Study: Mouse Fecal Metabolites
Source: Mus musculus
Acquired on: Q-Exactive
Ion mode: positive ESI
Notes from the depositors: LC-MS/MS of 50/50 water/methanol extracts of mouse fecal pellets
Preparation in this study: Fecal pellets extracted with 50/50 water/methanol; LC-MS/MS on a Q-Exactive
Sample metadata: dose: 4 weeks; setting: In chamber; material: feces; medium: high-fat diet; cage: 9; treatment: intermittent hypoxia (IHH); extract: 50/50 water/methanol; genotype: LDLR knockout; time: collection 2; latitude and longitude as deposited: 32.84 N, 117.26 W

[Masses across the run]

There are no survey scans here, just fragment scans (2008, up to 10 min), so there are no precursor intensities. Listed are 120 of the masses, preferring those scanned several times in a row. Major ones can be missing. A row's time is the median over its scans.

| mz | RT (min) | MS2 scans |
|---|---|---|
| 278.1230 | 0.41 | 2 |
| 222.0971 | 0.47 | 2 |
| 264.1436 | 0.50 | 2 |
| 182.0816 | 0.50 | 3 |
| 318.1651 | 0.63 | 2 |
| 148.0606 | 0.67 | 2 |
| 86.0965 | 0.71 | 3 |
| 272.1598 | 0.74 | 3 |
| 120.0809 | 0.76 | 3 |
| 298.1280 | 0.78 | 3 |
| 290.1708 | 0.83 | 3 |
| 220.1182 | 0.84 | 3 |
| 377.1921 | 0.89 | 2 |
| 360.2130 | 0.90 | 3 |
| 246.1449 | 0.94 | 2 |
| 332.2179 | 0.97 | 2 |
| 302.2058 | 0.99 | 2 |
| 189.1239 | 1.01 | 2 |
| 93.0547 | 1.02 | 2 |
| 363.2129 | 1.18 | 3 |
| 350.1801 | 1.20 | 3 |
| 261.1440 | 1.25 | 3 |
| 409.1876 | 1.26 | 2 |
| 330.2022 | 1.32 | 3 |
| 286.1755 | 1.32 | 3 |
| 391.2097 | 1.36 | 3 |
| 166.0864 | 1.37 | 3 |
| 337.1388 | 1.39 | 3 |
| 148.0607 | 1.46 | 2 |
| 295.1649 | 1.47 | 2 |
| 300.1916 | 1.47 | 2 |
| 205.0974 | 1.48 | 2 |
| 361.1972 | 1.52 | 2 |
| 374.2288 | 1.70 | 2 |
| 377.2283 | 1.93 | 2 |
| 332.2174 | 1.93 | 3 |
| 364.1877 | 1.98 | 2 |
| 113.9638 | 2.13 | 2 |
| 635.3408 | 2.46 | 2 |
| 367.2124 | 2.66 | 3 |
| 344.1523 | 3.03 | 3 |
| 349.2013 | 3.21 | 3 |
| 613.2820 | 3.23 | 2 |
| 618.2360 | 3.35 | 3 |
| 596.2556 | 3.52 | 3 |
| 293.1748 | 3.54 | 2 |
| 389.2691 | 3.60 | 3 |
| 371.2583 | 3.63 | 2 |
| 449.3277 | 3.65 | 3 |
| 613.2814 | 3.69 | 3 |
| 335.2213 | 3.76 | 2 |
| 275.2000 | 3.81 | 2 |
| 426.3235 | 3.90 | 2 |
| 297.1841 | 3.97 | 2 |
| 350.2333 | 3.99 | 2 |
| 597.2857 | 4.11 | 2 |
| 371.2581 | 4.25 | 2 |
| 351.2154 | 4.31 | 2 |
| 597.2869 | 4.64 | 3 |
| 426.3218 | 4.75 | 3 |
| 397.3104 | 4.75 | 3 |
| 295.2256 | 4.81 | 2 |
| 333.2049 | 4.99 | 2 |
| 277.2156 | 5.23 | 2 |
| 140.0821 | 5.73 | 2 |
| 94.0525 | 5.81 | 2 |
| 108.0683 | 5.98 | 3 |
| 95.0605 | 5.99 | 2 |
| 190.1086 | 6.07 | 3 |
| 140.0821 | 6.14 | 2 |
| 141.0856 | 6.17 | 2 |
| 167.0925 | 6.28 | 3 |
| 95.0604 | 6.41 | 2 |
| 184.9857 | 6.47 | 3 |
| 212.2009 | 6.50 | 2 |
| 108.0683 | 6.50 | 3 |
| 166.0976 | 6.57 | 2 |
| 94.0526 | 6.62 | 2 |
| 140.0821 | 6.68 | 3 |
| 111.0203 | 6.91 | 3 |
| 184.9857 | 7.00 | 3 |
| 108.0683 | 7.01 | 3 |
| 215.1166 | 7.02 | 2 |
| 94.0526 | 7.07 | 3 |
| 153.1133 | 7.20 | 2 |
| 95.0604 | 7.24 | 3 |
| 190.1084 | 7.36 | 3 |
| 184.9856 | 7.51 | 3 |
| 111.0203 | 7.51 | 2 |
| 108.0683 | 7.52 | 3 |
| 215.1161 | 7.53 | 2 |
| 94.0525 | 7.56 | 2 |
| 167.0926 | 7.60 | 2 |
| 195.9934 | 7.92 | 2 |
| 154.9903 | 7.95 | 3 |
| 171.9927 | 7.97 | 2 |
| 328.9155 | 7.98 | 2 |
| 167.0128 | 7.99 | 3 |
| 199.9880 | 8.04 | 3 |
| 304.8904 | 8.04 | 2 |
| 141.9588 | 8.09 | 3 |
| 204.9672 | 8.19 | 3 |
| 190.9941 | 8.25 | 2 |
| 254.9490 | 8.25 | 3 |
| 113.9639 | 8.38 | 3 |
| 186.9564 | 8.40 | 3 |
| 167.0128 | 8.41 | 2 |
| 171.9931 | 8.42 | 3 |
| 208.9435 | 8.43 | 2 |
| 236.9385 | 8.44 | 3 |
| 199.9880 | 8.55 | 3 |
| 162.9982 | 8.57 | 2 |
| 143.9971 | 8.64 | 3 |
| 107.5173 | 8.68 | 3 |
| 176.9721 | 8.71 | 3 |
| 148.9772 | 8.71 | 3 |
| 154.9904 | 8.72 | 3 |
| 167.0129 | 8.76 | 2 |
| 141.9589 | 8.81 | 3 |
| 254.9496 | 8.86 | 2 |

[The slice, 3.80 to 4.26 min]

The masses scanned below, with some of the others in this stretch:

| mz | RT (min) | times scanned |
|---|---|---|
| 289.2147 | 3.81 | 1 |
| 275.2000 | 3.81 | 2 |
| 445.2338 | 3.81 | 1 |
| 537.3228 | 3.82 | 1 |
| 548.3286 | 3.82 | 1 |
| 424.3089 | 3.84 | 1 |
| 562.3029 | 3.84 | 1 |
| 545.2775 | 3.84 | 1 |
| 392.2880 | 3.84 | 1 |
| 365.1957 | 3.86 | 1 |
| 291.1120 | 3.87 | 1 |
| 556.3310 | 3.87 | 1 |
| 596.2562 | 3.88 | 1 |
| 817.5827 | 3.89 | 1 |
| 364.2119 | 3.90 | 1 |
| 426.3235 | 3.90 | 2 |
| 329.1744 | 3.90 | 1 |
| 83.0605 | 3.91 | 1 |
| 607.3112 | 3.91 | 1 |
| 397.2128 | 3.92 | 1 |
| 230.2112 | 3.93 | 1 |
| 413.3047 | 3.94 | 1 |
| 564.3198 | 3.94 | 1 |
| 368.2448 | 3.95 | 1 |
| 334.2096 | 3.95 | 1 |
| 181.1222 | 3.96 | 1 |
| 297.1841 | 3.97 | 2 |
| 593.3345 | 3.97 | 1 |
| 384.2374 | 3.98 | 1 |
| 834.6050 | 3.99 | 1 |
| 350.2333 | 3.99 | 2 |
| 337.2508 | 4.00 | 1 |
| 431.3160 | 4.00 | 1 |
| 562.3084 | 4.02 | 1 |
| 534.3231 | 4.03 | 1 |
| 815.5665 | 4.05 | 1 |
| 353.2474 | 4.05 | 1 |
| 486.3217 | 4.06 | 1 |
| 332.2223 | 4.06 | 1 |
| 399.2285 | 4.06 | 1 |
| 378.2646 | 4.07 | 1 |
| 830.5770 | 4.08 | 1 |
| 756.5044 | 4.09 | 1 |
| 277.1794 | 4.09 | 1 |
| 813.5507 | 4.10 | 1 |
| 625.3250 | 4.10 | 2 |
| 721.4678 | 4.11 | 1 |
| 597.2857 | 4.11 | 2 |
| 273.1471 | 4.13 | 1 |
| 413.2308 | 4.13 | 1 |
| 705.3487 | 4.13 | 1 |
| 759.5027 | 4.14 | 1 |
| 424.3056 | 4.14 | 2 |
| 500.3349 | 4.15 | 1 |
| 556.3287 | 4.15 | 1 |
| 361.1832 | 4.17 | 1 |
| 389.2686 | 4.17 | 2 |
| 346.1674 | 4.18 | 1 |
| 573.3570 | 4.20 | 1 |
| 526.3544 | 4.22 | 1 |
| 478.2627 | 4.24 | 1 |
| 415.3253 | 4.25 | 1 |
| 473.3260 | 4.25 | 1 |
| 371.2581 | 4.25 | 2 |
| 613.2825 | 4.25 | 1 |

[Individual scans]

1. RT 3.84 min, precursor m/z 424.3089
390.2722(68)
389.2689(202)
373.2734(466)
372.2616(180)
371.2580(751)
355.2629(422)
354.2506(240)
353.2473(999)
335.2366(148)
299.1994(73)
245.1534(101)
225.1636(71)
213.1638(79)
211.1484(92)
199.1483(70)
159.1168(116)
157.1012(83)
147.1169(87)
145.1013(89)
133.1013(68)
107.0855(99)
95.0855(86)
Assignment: [M+NH4]+ of C24H38O5; a weak lead is 3-alpha-7-beta-12-keto, CC(CCC(=O)O)C1CCC2C3C(O)CC4CC(O)CCC4(C)C3CC(=O)C12C or something close to it. Confidence 0.64.
Peaks: 95.0855 = C7H11+; 107.0855 = C8H11+; 133.1013 = C10H13+; 145.1013 = C11H13+; 147.1169 = C11H15+; 157.1012 = C12H13+; 159.1168 = C12H15+; 199.1483 = C15H19+; 211.1484 = C16H19+; 213.1638 = C16H21+; 225.1636 = C17H21+; 335.2366 = C24H31O+; 353.2473 = C24H33O2+; 371.2580 = C24H35O3+ (2 H2O + NH3 lost); 389.2689 = C24H37O4+ (H2O + NH3 lost)
Chance of each structure for C24H38O5 [M+NH4]+: 3-alpha-7-beta-12-keto, CC(CCC(=O)O)C1CCC2C3C(O)CC4CC(O)CCC4(C)C3CC(=O)C12C: 0.16; CC(CCC(=O)O)C1CCC2C3C(O)C(=O)C4CC(O)CCC4(C)C3CCC12C: 0.08; CC(CCC(=O)O)C1CCC2C3CCC4CC(O)CCC4(C)C3CC(=O)OC12C: 0.06; CC(CCC(=O)O)C1CCC2C3C(O)CC4CC(O)CCC4(C)C3C(=O)CC12C: 0.04; 3alpha,12beta-Dihydroxy-11-oxo-5beta-cholan-24-oic Acid, CC(CCC(=O)O)C1CCC2C3CCC4CC(O)CCC4(C)C3C(=O)C(O)C12C: 0.04; not listed: 0.62

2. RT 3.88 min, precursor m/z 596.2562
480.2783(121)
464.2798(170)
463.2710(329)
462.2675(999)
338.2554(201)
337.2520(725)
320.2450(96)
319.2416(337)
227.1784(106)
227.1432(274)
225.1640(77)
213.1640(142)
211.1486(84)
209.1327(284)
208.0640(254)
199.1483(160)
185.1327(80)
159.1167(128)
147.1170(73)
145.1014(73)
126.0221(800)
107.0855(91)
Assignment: [M+H]+ of C26H45NO10S2; a weak lead is 3-Sulfocholyltaurine, CC(CCC(=O)NCCS(=O)(=O)O)C1CCC2C3C(O)CC4CC(OS(=O)(=O)O)CCC4(C)C3CC(O)C12C or something close to it. Confidence 0.52. Class: Steroids and steroid derivatives.
Peaks: 107.0855 = C8H11+; 126.0221 = C2H8NO3S+; 145.1014 = C11H13+; 147.1170 = C11H15+; 159.1167 = C12H15+; 185.1327 = C14H17+; 199.1483 = C15H19+; 208.0640 = C7H14NO4S+; 209.1327 = C16H17+; 211.1486 = C16H19+; 213.1640 = C16H21+; 225.1640 = C17H21+; 227.1432 = C16H19O+; 227.1784 = C17H23+; 319.2416 = C24H31+; 337.2520 = C24H33O+; 462.2675 = C22H40NO9+
Chance of each structure for C26H45NO10S2 [M+H]+: 3-Sulfocholyltaurine, CC(CCC(=O)NCCS(=O)(=O)O)C1CCC2C3C(O)CC4CC(OS(=O)(=O)O)CCC4(C)C3CC(O)C12C: 0.40; CC(CCC(=O)NCCS(=O)(=O)O)C1CCC2C3C(OS(=O)(=O)O)CC4CC(O)CCC4(C)C3CC(O)C12C: 0.13; CC(CCC(=O)NCCS(=O)(=O)O)C1CCC2C3C(OS(=O)(=O)O)C(O)C4CC(O)CCC4(C)C3CCC12C: 0.06; not listed: 0.41

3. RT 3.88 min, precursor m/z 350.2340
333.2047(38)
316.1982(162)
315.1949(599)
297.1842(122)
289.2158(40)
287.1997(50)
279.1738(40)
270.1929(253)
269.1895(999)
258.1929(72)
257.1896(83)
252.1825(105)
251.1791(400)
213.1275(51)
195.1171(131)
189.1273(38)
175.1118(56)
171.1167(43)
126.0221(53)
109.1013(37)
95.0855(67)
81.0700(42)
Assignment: [M+NH4]+ of C20H28O4; a weak lead is CC(C)(O)c1ccc2c(c1)C(O)CC1C(C)(C(=O)O)CCCC21C or something close to it. Confidence 0.64.
Peaks: 81.0700 = C6H9+; 95.0855 = C7H11+; 171.1167 = C13H15+; 175.1118 = C12H15O+; 251.1791 = C19H23+; 257.1896 = C18H25O+ (C2H7NO3 lost); 269.1895 = C19H25O+; 279.1738 = C20H23O+; 287.1997 = C19H27O2+ (CH5NO2 lost); 297.1842 = C20H25O2+ (2 H2O + NH3 lost); 315.1949 = C20H27O3+ (H2O + NH3 lost)
Chance of each structure for C20H28O4 [M+NH4]+: CC(C)(O)c1ccc2c(c1)C(O)CC1C(C)(C(=O)O)CCCC21C: 0.28; CC(CO)c1ccc2c(c1)C(O)CC1C(C)(C(=O)O)CCCC21C: 0.12; 1beta,7beta-Dihydroxydehydroabietic acid, CC(C)c1ccc2c(c1)C(O)CC1C(C)(C(=O)O)CCC(O)C21C: 0.05; CC(C)(O)c1ccc2c(c1)CCC1C(C)(C(=O)O)CCC(O)C21C: 0.03; CC(O)(CO)c1ccc2c(c1)CCC1C(C)(C(=O)O)CCCC21C: 0.03; not listed: 0.49

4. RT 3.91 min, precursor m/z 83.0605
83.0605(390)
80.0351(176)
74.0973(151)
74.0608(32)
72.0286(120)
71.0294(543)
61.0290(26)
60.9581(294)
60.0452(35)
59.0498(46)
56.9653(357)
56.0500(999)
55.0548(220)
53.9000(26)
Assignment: Ion formula C4H7N2+; adduct and structure open. A better scan would help confirm this.

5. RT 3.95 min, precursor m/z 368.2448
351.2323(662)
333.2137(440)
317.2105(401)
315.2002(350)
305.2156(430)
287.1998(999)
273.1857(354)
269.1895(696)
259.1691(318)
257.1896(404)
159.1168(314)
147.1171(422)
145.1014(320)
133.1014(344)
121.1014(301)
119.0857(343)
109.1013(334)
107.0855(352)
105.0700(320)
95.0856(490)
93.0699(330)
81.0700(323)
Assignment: C20H34NO5+; most likely C20H30O5 as [M+NH4]+. No structure assigned. Confidence 0.83.
Peaks: 81.0700 = C6H9+; 93.0699 = C7H9+; 95.0856 = C7H11+; 105.0700 = C8H9+; 107.0855 = C8H11+; 109.1013 = C8H13+; 119.0857 = C9H11+; 121.1014 = C9H13+; 133.1014 = C10H13+; 145.1014 = C11H13+; 147.1171 = C11H15+; 159.1168 = C12H15+; 257.1896 = C18H25O+; 259.1691 = C17H23O2+; 269.1895 = C19H25O+; 273.1857 = C18H25O2+; 287.1998 = C19H27O2+

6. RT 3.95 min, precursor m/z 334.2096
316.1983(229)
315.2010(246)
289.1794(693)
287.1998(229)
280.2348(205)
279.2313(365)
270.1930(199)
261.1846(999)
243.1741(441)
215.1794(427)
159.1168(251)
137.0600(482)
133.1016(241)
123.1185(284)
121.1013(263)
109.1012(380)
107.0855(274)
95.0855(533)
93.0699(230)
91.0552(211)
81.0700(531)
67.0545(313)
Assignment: Neutral losses: H2O to 316.1983, CH2O2 + H2O to 270.1930. Small ions: 133.1016 C10H13+, 121.1013 C9H13+, 109.1012 C8H13+, 107.0855 C8H11+, 95.0855 C7H11+, 93.0699 C7H9+, 91.0552 C7H7+, 81.0700 C6H9+, 67.0545 C5H7+. Possible markers: 91.0552 (benzyl or tropylium).

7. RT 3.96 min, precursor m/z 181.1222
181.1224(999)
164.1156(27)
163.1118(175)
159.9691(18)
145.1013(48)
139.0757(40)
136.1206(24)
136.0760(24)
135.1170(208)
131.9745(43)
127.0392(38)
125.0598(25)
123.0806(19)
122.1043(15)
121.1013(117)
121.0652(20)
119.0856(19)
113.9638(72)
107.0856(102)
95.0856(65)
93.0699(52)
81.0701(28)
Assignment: Likely Dihydroactinidiolide, CC1(C)CCCC2(C)OC(=O)C=C12 (C11H16O2, [M+H]+). Confidence 0.81.
Peaks: 81.0701 = C6H9+; 93.0699 = C7H9+ (C4H8O2 lost); 95.0856 = C7H11+ (C4H6O2 lost); 107.0856 = C8H11+ (C3H6O2 lost); 119.0856 = C9H11+ (C2H6O2 lost); 121.0652 = C8H9O+ (C3H8O lost); 121.1013 = C9H13+ (C2H4O2 lost); 123.0806 = C8H11O+ (C3H6O lost); 125.0598 = C7H9O2+ (C4H8 lost); 135.1170 = C10H15+ (CH2O2 lost); 139.0757 = C8H11O2+ (C3H6 lost); 145.1013 = C11H13+ (2 H2O lost); 163.1118 = C11H15O+ (H2O lost); 181.1224 = precursor
Chance of each structure for C11H16O2 [M+H]+: Dihydroactinidiolide, CC1(C)CCCC2(C)OC(=O)C=C12: 0.81; not listed: 0.19

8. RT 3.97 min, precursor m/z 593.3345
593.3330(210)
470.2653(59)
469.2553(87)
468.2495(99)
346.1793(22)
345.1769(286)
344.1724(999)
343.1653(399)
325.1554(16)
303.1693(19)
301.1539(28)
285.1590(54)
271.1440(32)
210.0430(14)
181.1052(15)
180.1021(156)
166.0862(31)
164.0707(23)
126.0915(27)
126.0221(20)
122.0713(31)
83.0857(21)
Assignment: C33H45N4O6+; most likely C33H44N4O6 as [M+H]+. No structure assigned. Confidence 0.72. Class: Tetrapyrroles and derivatives.
Peaks: 180.1021 = C10H14NO2+; 285.1590 = C17H21N2O2+; 343.1653 = C19H23N2O4+; 344.1724 = C19H24N2O4+•; 468.2495 = C26H34N3O5+; 470.2653 = C26H36N3O5+; 593.3330 = precursor
Chance of each structure for C33H44N4O6 [M+H]+: CCC1=C(C)C(Cc2[nH]c(C=C3N=C(CC4NC(=O)C(C)C4CC)C(C)=C3CCC(=O)O)c(CCC(=O)O)c2C)NC1=O (in silico): 0.16; not listed: 0.84

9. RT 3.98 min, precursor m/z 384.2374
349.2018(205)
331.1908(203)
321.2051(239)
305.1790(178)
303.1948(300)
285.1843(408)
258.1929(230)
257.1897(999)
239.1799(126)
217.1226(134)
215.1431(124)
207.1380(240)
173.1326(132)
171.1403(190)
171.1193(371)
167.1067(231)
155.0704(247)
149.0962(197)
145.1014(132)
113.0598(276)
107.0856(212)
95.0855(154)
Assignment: C20H34NO6+; most likely C20H30O6 as [M+NH4]+. No structure assigned. Confidence 0.88.
Peaks: 95.0855 = C7H11+; 107.0856 = C8H11+; 113.0598 = C6H9O2+; 145.1014 = C11H13+; 149.0962 = C10H13O+; 155.0704 = C8H11O3+; 167.1067 = C10H15O2+; 173.1326 = C13H17+; 207.1380 = C13H19O2+; 239.1799 = C18H23+; 257.1897 = C18H25O+; 285.1843 = C19H25O2+; 303.1948 = C19H27O3+; 321.2051 = C19H29O4+ (CH5NO2 lost); 331.1908 = C20H27O4+ (2 H2O + NH3 lost); 349.2018 = C20H29O5+ (H2O + NH3 lost)

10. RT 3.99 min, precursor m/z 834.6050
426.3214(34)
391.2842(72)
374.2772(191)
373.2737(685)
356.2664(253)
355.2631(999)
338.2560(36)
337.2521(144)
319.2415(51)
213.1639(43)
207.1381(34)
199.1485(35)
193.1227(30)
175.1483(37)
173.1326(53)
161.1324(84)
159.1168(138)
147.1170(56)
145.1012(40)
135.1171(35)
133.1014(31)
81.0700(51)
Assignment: Best ion formula, uncertain: C48H84NO10+. Confidence 0.62.
Peaks: 81.0700 = C6H9+; 145.1012 = C11H13+; 147.1170 = C11H15+; 159.1168 = C12H15+; 161.1324 = C12H17+; 173.1326 = C13H17+; 213.1639 = C16H21+; 319.2415 = C24H31+; 337.2521 = C24H33O+; 355.2631 = C24H35O2+; 373.2737 = C24H37O3+; 391.2842 = C24H39O4+

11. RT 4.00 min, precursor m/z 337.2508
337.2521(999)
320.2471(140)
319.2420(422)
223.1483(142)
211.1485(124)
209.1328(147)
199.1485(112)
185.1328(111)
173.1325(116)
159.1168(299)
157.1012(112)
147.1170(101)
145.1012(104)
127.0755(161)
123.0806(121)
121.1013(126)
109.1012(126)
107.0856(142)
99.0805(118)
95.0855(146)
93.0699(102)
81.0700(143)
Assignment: Best ion formula, uncertain: C24H33O+. A better scan would help confirm this. Confidence 0.77.
Peaks: 81.0700 = C6H9+; 93.0699 = C7H9+; 95.0855 = C7H11+; 99.0805 = C6H11O+; 107.0856 = C8H11+; 109.1012 = C8H13+; 121.1013 = C9H13+; 123.0806 = C8H11O+; 145.1012 = C11H13+; 147.1170 = C11H15+; 157.1012 = C12H13+; 159.1168 = C12H15+; 173.1325 = C13H17+; 185.1328 = C14H17+; 199.1485 = C15H19+; 209.1328 = C16H17+; 211.1485 = C16H19+; 223.1483 = C17H19+; 319.2420 = C24H31+ (H2O lost); 337.2521 = precursor

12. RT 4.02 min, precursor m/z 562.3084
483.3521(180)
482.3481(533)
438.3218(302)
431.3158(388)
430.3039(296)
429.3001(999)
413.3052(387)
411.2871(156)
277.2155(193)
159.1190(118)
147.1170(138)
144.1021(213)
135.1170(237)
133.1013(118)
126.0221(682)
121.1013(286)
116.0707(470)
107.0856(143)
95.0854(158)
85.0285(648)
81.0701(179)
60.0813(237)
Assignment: Best ion formula, uncertain: C27H48NO9S+. A better scan would help confirm this. Confidence 0.74.
Peaks: 81.0701 = C6H9+; 85.0285 = C4H5O2+; 95.0854 = C7H11+; 107.0856 = C8H11+; 121.1013 = C9H13+; 133.1013 = C10H13+; 135.1170 = C10H15+; 147.1170 = C11H15+; 277.2155 = C18H29O2+; 438.3218 = C25H44NO5+; 482.3481 = C27H48NO6+ (SO3 lost)

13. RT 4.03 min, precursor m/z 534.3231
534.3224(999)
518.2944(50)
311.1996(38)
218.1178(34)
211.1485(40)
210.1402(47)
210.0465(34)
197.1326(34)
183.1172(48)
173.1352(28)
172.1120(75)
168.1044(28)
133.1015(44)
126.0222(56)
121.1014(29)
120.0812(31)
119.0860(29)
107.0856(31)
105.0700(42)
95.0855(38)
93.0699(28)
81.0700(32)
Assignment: Candidate ion formulas, none certain: C30H48NO5S+ 0.65. Under C30H48NO5S+: fragment formulas: 518.2944 C29H44NO5S+, 311.1996 C21H27O2+, 218.1178 C13H16NO2+, 211.1485 C16H19+, 197.1326 C15H17+, 183.1172 C14H15+, 173.1352 C10H21S+, 172.1120 C12H14N+, 133.1015 C10H13+, 126.0222 C2H8NO3S+, 121.1014 C9H13+, 120.0812 C8H10N+, 119.0860 C9H11+, 107.0856 C8H11+, 105.0700 C8H9+, 95.0855 C7H11+, 93.0699 C7H9+, 81.0700 C6H9+.

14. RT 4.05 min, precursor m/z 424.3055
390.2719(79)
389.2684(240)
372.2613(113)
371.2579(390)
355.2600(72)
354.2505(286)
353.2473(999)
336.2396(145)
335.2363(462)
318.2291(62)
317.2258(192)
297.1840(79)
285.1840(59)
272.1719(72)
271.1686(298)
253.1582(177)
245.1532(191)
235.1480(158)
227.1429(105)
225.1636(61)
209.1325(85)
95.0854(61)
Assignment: Tentatively 7-Ketodeoxycholic acid, CC(CCC(=O)O)C1CCC2C3C(=O)CC4CC(O)CCC4(C)C3CC(O)C12C (C24H38O5, [M+NH4]+). Confidence 0.67. Class: Steroids and steroid derivatives.
Peaks: 95.0854 = C7H11+; 209.1325 = C16H17+; 225.1636 = C17H21+; 227.1429 = C16H19O+; 335.2363 = C24H31O+; 353.2473 = C24H33O2+; 371.2579 = C24H35O3+ (2 H2O + NH3 lost); 389.2684 = C24H37O4+ (H2O + NH3 lost)
Chance of each structure for C24H38O5 [M+NH4]+: 7-Ketodeoxycholic acid, CC(CCC(=O)O)C1CCC2C3C(=O)CC4CC(O)CCC4(C)C3CC(O)C12C: 0.67; not listed: 0.33

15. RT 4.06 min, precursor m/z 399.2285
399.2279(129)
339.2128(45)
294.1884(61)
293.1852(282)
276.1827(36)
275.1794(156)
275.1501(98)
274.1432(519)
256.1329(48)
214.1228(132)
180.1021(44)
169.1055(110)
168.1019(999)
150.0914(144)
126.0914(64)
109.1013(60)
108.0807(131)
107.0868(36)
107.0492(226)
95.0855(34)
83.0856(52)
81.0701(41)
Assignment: C23H31N2O4+; most likely C23H30N2O4 as [M+H]+. No structure assigned. Confidence 0.83.
Peaks: 81.0701 = C6H9+; 83.0856 = C6H11+; 107.0492 = C7H7O+; 108.0807 = C7H10N+; 109.1013 = C8H13+; 126.0914 = C7H12NO+; 150.0914 = C9H12NO+; 168.1019 = C9H14NO2+; 180.1021 = C10H14NO2+; 214.1228 = C14H16NO+; 256.1329 = C16H18NO2+; 274.1432 = C16H20NO3+; 275.1794 = C21H23+; 293.1852 = C16H25N2O3+; 399.2279 = precursor

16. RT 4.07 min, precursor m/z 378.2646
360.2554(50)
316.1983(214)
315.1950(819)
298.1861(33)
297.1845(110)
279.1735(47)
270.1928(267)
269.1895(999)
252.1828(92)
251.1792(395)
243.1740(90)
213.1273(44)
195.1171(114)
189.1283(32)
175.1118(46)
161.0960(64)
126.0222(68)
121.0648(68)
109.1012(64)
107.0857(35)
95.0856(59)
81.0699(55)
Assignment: C22H36NO4+; most likely C22H32O4 as [M+NH4]+. No structure assigned. Confidence 0.86. Class: Prenol lipids.
Peaks: 81.0699 = C6H9+; 95.0856 = C7H11+; 109.1012 = C8H13+; 121.0648 = C8H9O+; 161.0960 = C11H13O+; 175.1118 = C12H15O+; 195.1171 = C15H15+; 243.1740 = C17H23O+; 251.1792 = C19H23+; 269.1895 = C19H25O+; 279.1735 = C20H23O+; 297.1845 = C20H25O2+; 315.1950 = C20H27O3+; 360.2554 = C22H34NO3+ (H2O lost)

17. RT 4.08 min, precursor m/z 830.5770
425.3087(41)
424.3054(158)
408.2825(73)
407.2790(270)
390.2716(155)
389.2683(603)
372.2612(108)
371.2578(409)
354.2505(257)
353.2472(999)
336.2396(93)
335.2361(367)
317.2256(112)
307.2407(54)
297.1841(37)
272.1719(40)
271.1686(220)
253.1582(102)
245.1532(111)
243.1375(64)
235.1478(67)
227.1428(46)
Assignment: Comes out with scan 14, and the two masses fit one molecule, C24H38O5, as [M+NH4]+ there and [2M+NH4]+ here. Without that clue: Likely 3-Dehydrocholic acid, CC(CCC(=O)O)C1CCC2C3C(O)CC4CC(=O)CCC4(C)C3CC(O)C12C or a close isomer (C24H38O5, [2M+NH4]+). Confidence 0.77. Class: Steroids and steroid derivatives. This ion alone may not settle the call.
Peaks: 227.1428 = C16H19O+; 235.1478 = C18H19+; 243.1375 = C16H19O2+; 245.1532 = C16H21O2+; 253.1582 = C18H21O+; 271.1686 = C18H23O2+; 307.2407 = C23H31+; 317.2256 = C24H29+; 335.2361 = C24H31O+; 353.2472 = C24H33O2+; 371.2578 = C24H35O3+; 389.2683 = C24H37O4+; 407.2790 = C24H39O5+; 424.3054 = C24H42NO5+

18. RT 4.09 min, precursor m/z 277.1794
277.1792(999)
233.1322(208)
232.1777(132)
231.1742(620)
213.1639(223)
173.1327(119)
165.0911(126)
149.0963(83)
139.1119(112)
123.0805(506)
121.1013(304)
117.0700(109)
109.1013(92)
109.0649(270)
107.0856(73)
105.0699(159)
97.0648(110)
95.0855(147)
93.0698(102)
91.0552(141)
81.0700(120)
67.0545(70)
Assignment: Tentatively 13-Keto-8(14)-Podocarpen-18-oic acid, CC1(C(=O)O)CCCC2(C)C3CCC(=O)C=C3CCC12 (C17H24O3, [M+H]+). Confidence 0.61.
Peaks: 67.0545 = C5H7+; 81.0700 = C6H9+; 91.0552 = C7H7+; 93.0698 = C7H9+; 95.0855 = C7H11+; 97.0648 = C6H9O+; 105.0699 = C8H9+; 107.0856 = C8H11+; 109.0649 = C7H9O+; 109.1013 = C8H13+; 117.0700 = C9H9+; 121.1013 = C9H13+; 123.0805 = C8H11O+; 139.1119 = C9H15O+; 149.0963 = C10H13O+; 165.0911 = C10H13O2+; 173.1327 = C13H17+; 213.1639 = C16H21+ (CH2O2 + H2O lost); 231.1742 = C16H23O+ (CH2O2 lost); 277.1792 = precursor
Chance of each structure for C17H24O3 [M+H]+: 13-Keto-8(14)-Podocarpen-18-oic acid, CC1(C(=O)O)CCCC2(C)C3CCC(=O)C=C3CCC12: 0.61; not listed: 0.39

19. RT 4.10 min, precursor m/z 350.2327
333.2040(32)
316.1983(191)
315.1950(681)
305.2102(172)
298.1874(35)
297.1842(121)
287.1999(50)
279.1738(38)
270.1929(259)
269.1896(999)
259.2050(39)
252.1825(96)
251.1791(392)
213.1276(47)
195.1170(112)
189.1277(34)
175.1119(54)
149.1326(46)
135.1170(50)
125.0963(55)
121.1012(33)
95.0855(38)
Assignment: [M+NH4]+ of C20H28O4; a weak lead is CC(C)(O)c1ccc2c(c1)C(O)CC1C(C)(C(=O)O)CCCC21C or something close to it. Confidence 0.65.
Peaks: 125.0963 = C8H13O+; 135.1170 = C10H15+; 149.1326 = C11H17+; 175.1119 = C12H15O+; 251.1791 = C19H23+; 269.1896 = C19H25O+; 287.1999 = C19H27O2+ (CH5NO2 lost); 297.1842 = C20H25O2+ (2 H2O + NH3 lost); 305.2102 = C19H29O3+ (CH3NO lost); 315.1950 = C20H27O3+ (H2O + NH3 lost)
Chance of each structure for C20H28O4 [M+NH4]+: CC(C)(O)c1ccc2c(c1)C(O)CC1C(C)(C(=O)O)CCCC21C: 0.28; CC(CO)c1ccc2c(c1)C(O)CC1C(C)(C(=O)O)CCCC21C: 0.12; 1beta,7beta-Dihydroxydehydroabietic acid, CC(C)c1ccc2c(c1)C(O)CC1C(C)(C(=O)O)CCC(O)C21C: 0.05; CC(C)(O)c1ccc2c(c1)CCC1C(C)(C(=O)O)CCC(O)C21C: 0.03; CC(O)(CO)c1ccc2c(c1)CCC1C(C)(C(=O)O)CCCC21C: 0.03; not listed: 0.49

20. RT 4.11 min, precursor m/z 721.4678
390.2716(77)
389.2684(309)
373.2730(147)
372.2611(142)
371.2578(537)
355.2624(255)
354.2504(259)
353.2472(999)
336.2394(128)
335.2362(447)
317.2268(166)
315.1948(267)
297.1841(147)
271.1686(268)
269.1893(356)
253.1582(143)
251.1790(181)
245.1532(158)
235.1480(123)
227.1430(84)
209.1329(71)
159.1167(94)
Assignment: Comes out with scan 16, and the two masses fit one molecule, C22H32O4, as [M+NH4]+ there and [2M+H]+ here. The ion is then C44H65O8+.
Peaks: 159.1167 = C12H15+; 209.1329 = C16H17+; 227.1430 = C16H19O+; 235.1480 = C18H19+; 245.1532 = C16H21O2+; 251.1790 = C19H23+; 253.1582 = C18H21O+; 269.1893 = C19H25O+; 271.1686 = C18H23O2+; 297.1841 = C20H25O2+; 315.1948 = C20H27O3+; 317.2268 = C24H29+; 335.2362 = C24H31O+; 353.2472 = C24H33O2+; 355.2624 = C24H35O2+; 371.2578 = C24H35O3+; 373.2730 = C24H37O3+; 389.2684 = C24H37O4+

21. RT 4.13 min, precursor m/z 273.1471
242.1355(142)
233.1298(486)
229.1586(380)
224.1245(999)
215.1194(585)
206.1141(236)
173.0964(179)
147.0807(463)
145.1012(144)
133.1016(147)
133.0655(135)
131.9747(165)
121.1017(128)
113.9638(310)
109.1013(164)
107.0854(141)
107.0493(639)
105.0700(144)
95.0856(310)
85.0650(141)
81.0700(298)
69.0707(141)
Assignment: Neutral losses: CO2 to 229.1586. Small ions: 145.1012 C11H13+, 133.1016 C10H13+, 121.1017 C9H13+, 109.1013 C8H13+, 107.0854 C8H11+, 105.0700 C8H9+, 95.0856 C7H11+, 81.0700 C6H9+, 69.0707 C5H9+.

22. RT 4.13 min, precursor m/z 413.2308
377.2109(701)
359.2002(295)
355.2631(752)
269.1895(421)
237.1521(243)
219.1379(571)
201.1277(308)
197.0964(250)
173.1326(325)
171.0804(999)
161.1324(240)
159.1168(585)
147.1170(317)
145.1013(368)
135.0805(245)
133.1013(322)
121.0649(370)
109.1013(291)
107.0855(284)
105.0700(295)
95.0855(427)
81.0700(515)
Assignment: Best ion formula, uncertain: C25H33O5+. Confidence 0.78.
Peaks: 81.0700 = C6H9+; 95.0855 = C7H11+; 105.0700 = C8H9+; 107.0855 = C8H11+; 109.1013 = C8H13+; 121.0649 = C8H9O+; 133.1013 = C10H13+; 135.0805 = C9H11O+; 145.1013 = C11H13+; 147.1170 = C11H15+; 159.1168 = C12H15+; 161.1324 = C12H17+; 171.0804 = C12H11O+; 173.1326 = C13H17+; 197.0964 = C14H13O+; 201.1277 = C14H17O+; 219.1379 = C14H19O2+; 269.1895 = C19H25O+; 359.2002 = C25H27O2+ (3 H2O lost); 377.2109 = C25H29O3+ (2 H2O lost)

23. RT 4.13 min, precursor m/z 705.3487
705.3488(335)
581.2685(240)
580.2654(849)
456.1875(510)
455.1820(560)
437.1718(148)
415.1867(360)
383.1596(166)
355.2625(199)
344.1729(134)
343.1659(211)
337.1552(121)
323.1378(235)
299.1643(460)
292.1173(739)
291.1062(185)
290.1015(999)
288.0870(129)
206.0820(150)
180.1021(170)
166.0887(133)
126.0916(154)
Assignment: Unassigned.

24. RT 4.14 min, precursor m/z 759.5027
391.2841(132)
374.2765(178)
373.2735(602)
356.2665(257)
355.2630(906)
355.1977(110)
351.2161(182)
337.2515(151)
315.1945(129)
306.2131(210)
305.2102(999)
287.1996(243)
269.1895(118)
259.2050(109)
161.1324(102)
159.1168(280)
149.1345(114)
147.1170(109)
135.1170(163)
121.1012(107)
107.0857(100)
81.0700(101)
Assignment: Small ions: 161.1324 C12H17+, 159.1168 C12H15+, 147.1170 C11H15+, 135.1170 C10H15+, 121.1012 C9H13+, 107.0857 C8H11+, 81.0700 C6H9+.

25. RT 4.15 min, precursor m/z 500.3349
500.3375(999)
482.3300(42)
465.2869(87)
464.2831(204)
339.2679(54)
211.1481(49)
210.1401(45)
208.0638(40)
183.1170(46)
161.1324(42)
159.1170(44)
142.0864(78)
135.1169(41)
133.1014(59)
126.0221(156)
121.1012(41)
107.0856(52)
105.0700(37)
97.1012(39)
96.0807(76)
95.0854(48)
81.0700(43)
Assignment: Small ions: 161.1324 C12H17+, 159.1170 C12H15+, 135.1169 C10H15+, 133.1014 C10H13+, 121.1012 C9H13+, 107.0856 C8H11+, 105.0700 C8H9+, 97.1012 C7H13+, 96.0807 C6H10N+, 95.0854 C7H11+, 81.0700 C6H9+.

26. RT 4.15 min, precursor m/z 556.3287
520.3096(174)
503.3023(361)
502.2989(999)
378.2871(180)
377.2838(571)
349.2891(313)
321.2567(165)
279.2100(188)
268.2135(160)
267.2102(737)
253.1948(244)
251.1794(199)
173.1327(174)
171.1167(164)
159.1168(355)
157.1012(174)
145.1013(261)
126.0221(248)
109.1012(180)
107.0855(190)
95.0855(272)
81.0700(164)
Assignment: C29H50NO7S+; most likely C29H49NO7S as [M+H]+. No structure assigned. Confidence 0.86. Class: Steroids and steroid derivatives.
Peaks: 81.0700 = C6H9+; 95.0855 = C7H11+; 107.0855 = C8H11+; 109.1012 = C8H13+; 126.0221 = C2H8NO3S+; 145.1013 = C11H13+; 157.1012 = C12H13+; 159.1168 = C12H15+; 171.1167 = C13H15+; 173.1327 = C13H17+; 251.1794 = C19H23+; 253.1948 = C19H25+; 267.2102 = C20H27+; 279.2100 = C21H27+; 349.2891 = C26H37+; 377.2838 = C27H37O+; 502.2989 = C29H44NO4S+ (3 H2O lost); 520.3096 = C29H46NO5S+ (2 H2O lost)

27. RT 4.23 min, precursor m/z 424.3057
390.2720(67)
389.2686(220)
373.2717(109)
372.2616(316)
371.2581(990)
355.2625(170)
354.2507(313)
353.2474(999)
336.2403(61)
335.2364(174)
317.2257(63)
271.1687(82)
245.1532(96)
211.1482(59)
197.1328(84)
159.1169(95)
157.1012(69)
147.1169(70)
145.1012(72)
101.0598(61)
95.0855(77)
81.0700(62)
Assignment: Comes out with scan 17, and the two masses fit one molecule, C24H38O5, as [2M+NH4]+ there and [M+NH4]+ here. Likely 3-Dehydrocholic acid, CC(CCC(=O)O)C1CCC2C3C(O)CC4CC(=O)CCC4(C)C3CC(O)C12C or a close isomer (C24H38O5, [M+NH4]+). Confidence 0.85. Class: Steroids and steroid derivatives.
Peaks: 81.0700 = C6H9+; 95.0855 = C7H11+; 101.0598 = C5H9O2+; 145.1012 = C11H13+; 147.1169 = C11H15+; 157.1012 = C12H13+; 159.1169 = C12H15+; 197.1328 = C15H17+; 211.1482 = C16H19+; 335.2364 = C24H31O+; 353.2474 = C24H33O2+; 371.2581 = C24H35O3+ (2 H2O + NH3 lost); 389.2686 = C24H37O4+ (H2O + NH3 lost)
Chance of each structure for C24H38O5 [M+NH4]+: 3-Dehydrocholic acid, CC(CCC(=O)O)C1CCC2C3C(O)CC4CC(=O)CCC4(C)C3CC(O)C12C: 0.38; not listed: 0.62

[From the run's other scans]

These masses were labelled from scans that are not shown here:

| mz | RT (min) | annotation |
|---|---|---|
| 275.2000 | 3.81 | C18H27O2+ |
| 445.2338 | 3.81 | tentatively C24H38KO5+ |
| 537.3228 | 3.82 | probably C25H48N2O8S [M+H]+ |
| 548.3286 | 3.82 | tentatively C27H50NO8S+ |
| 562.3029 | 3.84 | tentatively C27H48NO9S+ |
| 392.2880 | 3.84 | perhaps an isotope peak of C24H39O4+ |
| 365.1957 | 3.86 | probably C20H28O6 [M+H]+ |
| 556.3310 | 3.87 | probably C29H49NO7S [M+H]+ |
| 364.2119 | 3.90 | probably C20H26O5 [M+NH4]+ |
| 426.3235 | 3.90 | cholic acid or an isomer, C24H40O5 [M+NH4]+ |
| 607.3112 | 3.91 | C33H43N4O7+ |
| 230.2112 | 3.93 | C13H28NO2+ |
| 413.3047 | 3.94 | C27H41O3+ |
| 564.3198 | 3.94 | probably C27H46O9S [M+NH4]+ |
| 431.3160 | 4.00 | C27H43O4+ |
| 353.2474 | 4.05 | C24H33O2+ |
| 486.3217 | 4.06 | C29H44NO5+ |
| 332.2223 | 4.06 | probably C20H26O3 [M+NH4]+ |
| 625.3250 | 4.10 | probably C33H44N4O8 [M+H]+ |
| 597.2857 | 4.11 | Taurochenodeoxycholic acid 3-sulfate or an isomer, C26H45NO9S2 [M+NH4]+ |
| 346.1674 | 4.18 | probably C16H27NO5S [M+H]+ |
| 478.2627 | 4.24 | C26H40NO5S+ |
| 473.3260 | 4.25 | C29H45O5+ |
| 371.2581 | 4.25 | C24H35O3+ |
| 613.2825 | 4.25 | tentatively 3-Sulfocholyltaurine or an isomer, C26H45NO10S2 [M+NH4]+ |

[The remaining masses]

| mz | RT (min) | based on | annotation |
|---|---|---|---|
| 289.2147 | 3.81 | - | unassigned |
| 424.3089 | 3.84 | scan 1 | tentatively 3-alpha-7-beta-12-keto or an isomer, C24H38O5 [M+NH4]+ |
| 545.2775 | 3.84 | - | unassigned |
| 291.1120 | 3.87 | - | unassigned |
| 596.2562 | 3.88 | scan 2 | tentatively 3-Sulfocholyltaurine or an isomer, C26H45NO10S2 [M+H]+ |
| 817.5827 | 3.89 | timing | probably [2M+H]+ of the molecule that gives 426.3235 (cholic acid or an isomer) |
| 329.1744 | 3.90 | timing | probably [M+H-H2O]+ of the molecule that gives 364.2119 (C20H26O5) |
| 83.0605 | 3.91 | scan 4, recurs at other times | probably C4H7N2+ (perhaps background, or a peak's tail) |
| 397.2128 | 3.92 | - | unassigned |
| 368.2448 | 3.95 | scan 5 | probably C20H30O5 [M+NH4]+ |
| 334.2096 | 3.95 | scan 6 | unassigned |
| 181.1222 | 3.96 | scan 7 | likely Dihydroactinidiolide, C11H16O2 [M+H]+ |
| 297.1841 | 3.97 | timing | probably [M+H-2H2O]+ of the molecule that gives 350.2333 (C20H28O4) |
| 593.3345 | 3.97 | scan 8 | probably C33H44N4O6 [M+H]+ |
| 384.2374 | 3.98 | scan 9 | probably C20H30O6 [M+NH4]+ |
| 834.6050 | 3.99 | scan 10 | tentatively C48H84NO10+ |
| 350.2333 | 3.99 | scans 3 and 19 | tentatively CC(C)(O)c1ccc2c(c1)C(O)CC1C(C)(C(=O)O)CCCC21C or an isomer, C20H28O4 [M+NH4]+ |
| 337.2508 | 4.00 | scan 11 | tentatively C24H33O+ |
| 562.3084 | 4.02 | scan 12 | tentatively C27H48NO9S+ |
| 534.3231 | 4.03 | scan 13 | unassigned |
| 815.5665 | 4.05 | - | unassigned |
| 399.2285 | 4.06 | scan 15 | probably C23H30N2O4 [M+H]+ |
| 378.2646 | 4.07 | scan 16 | probably C22H32O4 [M+NH4]+ |
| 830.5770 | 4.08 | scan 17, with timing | probably [2M+NH4]+ of the molecule that gives 424.3056 (likely 3-Dehydrocholic acid or an isomer) |
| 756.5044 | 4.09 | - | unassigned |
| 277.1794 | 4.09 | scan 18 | tentatively 13-Keto-8(14)-Podocarpen-18-oic acid, C17H24O3 [M+H]+ |
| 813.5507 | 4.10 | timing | probably [2M+H]+ of the molecule that gives 424.3056 (likely 3-Dehydrocholic acid or an isomer) |
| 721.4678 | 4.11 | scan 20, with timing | probably [2M+H]+ of the molecule that gives 378.2646 (C22H32O4) |
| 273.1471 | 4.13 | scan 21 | unassigned |
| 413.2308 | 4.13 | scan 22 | tentatively C25H33O5+ |
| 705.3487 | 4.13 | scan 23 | unassigned |
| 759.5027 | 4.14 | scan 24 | unassigned |
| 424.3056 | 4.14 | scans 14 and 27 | likely 3-Dehydrocholic acid or an isomer, C24H38O5 [M+NH4]+ |
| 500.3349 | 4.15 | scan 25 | unassigned |
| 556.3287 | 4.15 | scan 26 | probably C29H49NO7S [M+H]+ |
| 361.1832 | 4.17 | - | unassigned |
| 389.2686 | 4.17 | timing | probably [M+H-H2O]+ of the molecule that gives 424.3056 (likely 3-Dehydrocholic acid or an isomer) |
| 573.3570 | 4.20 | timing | probably [M+NH4]+ of the molecule that gives 556.3287 (C29H49NO7S) |
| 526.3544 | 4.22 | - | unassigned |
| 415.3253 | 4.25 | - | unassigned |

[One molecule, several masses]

- At 3.90 min, 2 masses probably come from one molecule, C20H26O5: 364.2119 [M+NH4]+ and 329.1744 [M+H-H2O]+.
- At 3.90 min, 2 masses probably come from one molecule, cholic acid or an isomer (C24H40O5): 426.3235 [M+NH4]+ and 817.5827 [2M+H]+.
- At 3.99 min, 2 masses probably come from one molecule, tentatively CC(C)(O)c1ccc2c(c1)C(O)CC1C(C)(C(=O)O)CCCC21C or an isomer (C20H28O4): 350.2333 [M+NH4]+ and 297.1841 [M+H-2H2O]+.
- At 4.07 min, 2 masses probably come from one molecule, C22H32O4: 378.2646 [M+NH4]+ and 721.4678 [2M+H]+.
- At 4.14 min, 4 masses probably come from one molecule, likely 3-Dehydrocholic acid or an isomer (C24H38O5): 424.3056 [M+NH4]+, 389.2686 [M+H-H2O]+, 813.5507 [2M+H]+ and 830.5770 [2M+NH4]+.
- At 4.15 min, 2 masses probably come from one molecule, C29H49NO7S: 556.3287 [M+H]+ and 573.3570 [M+NH4]+.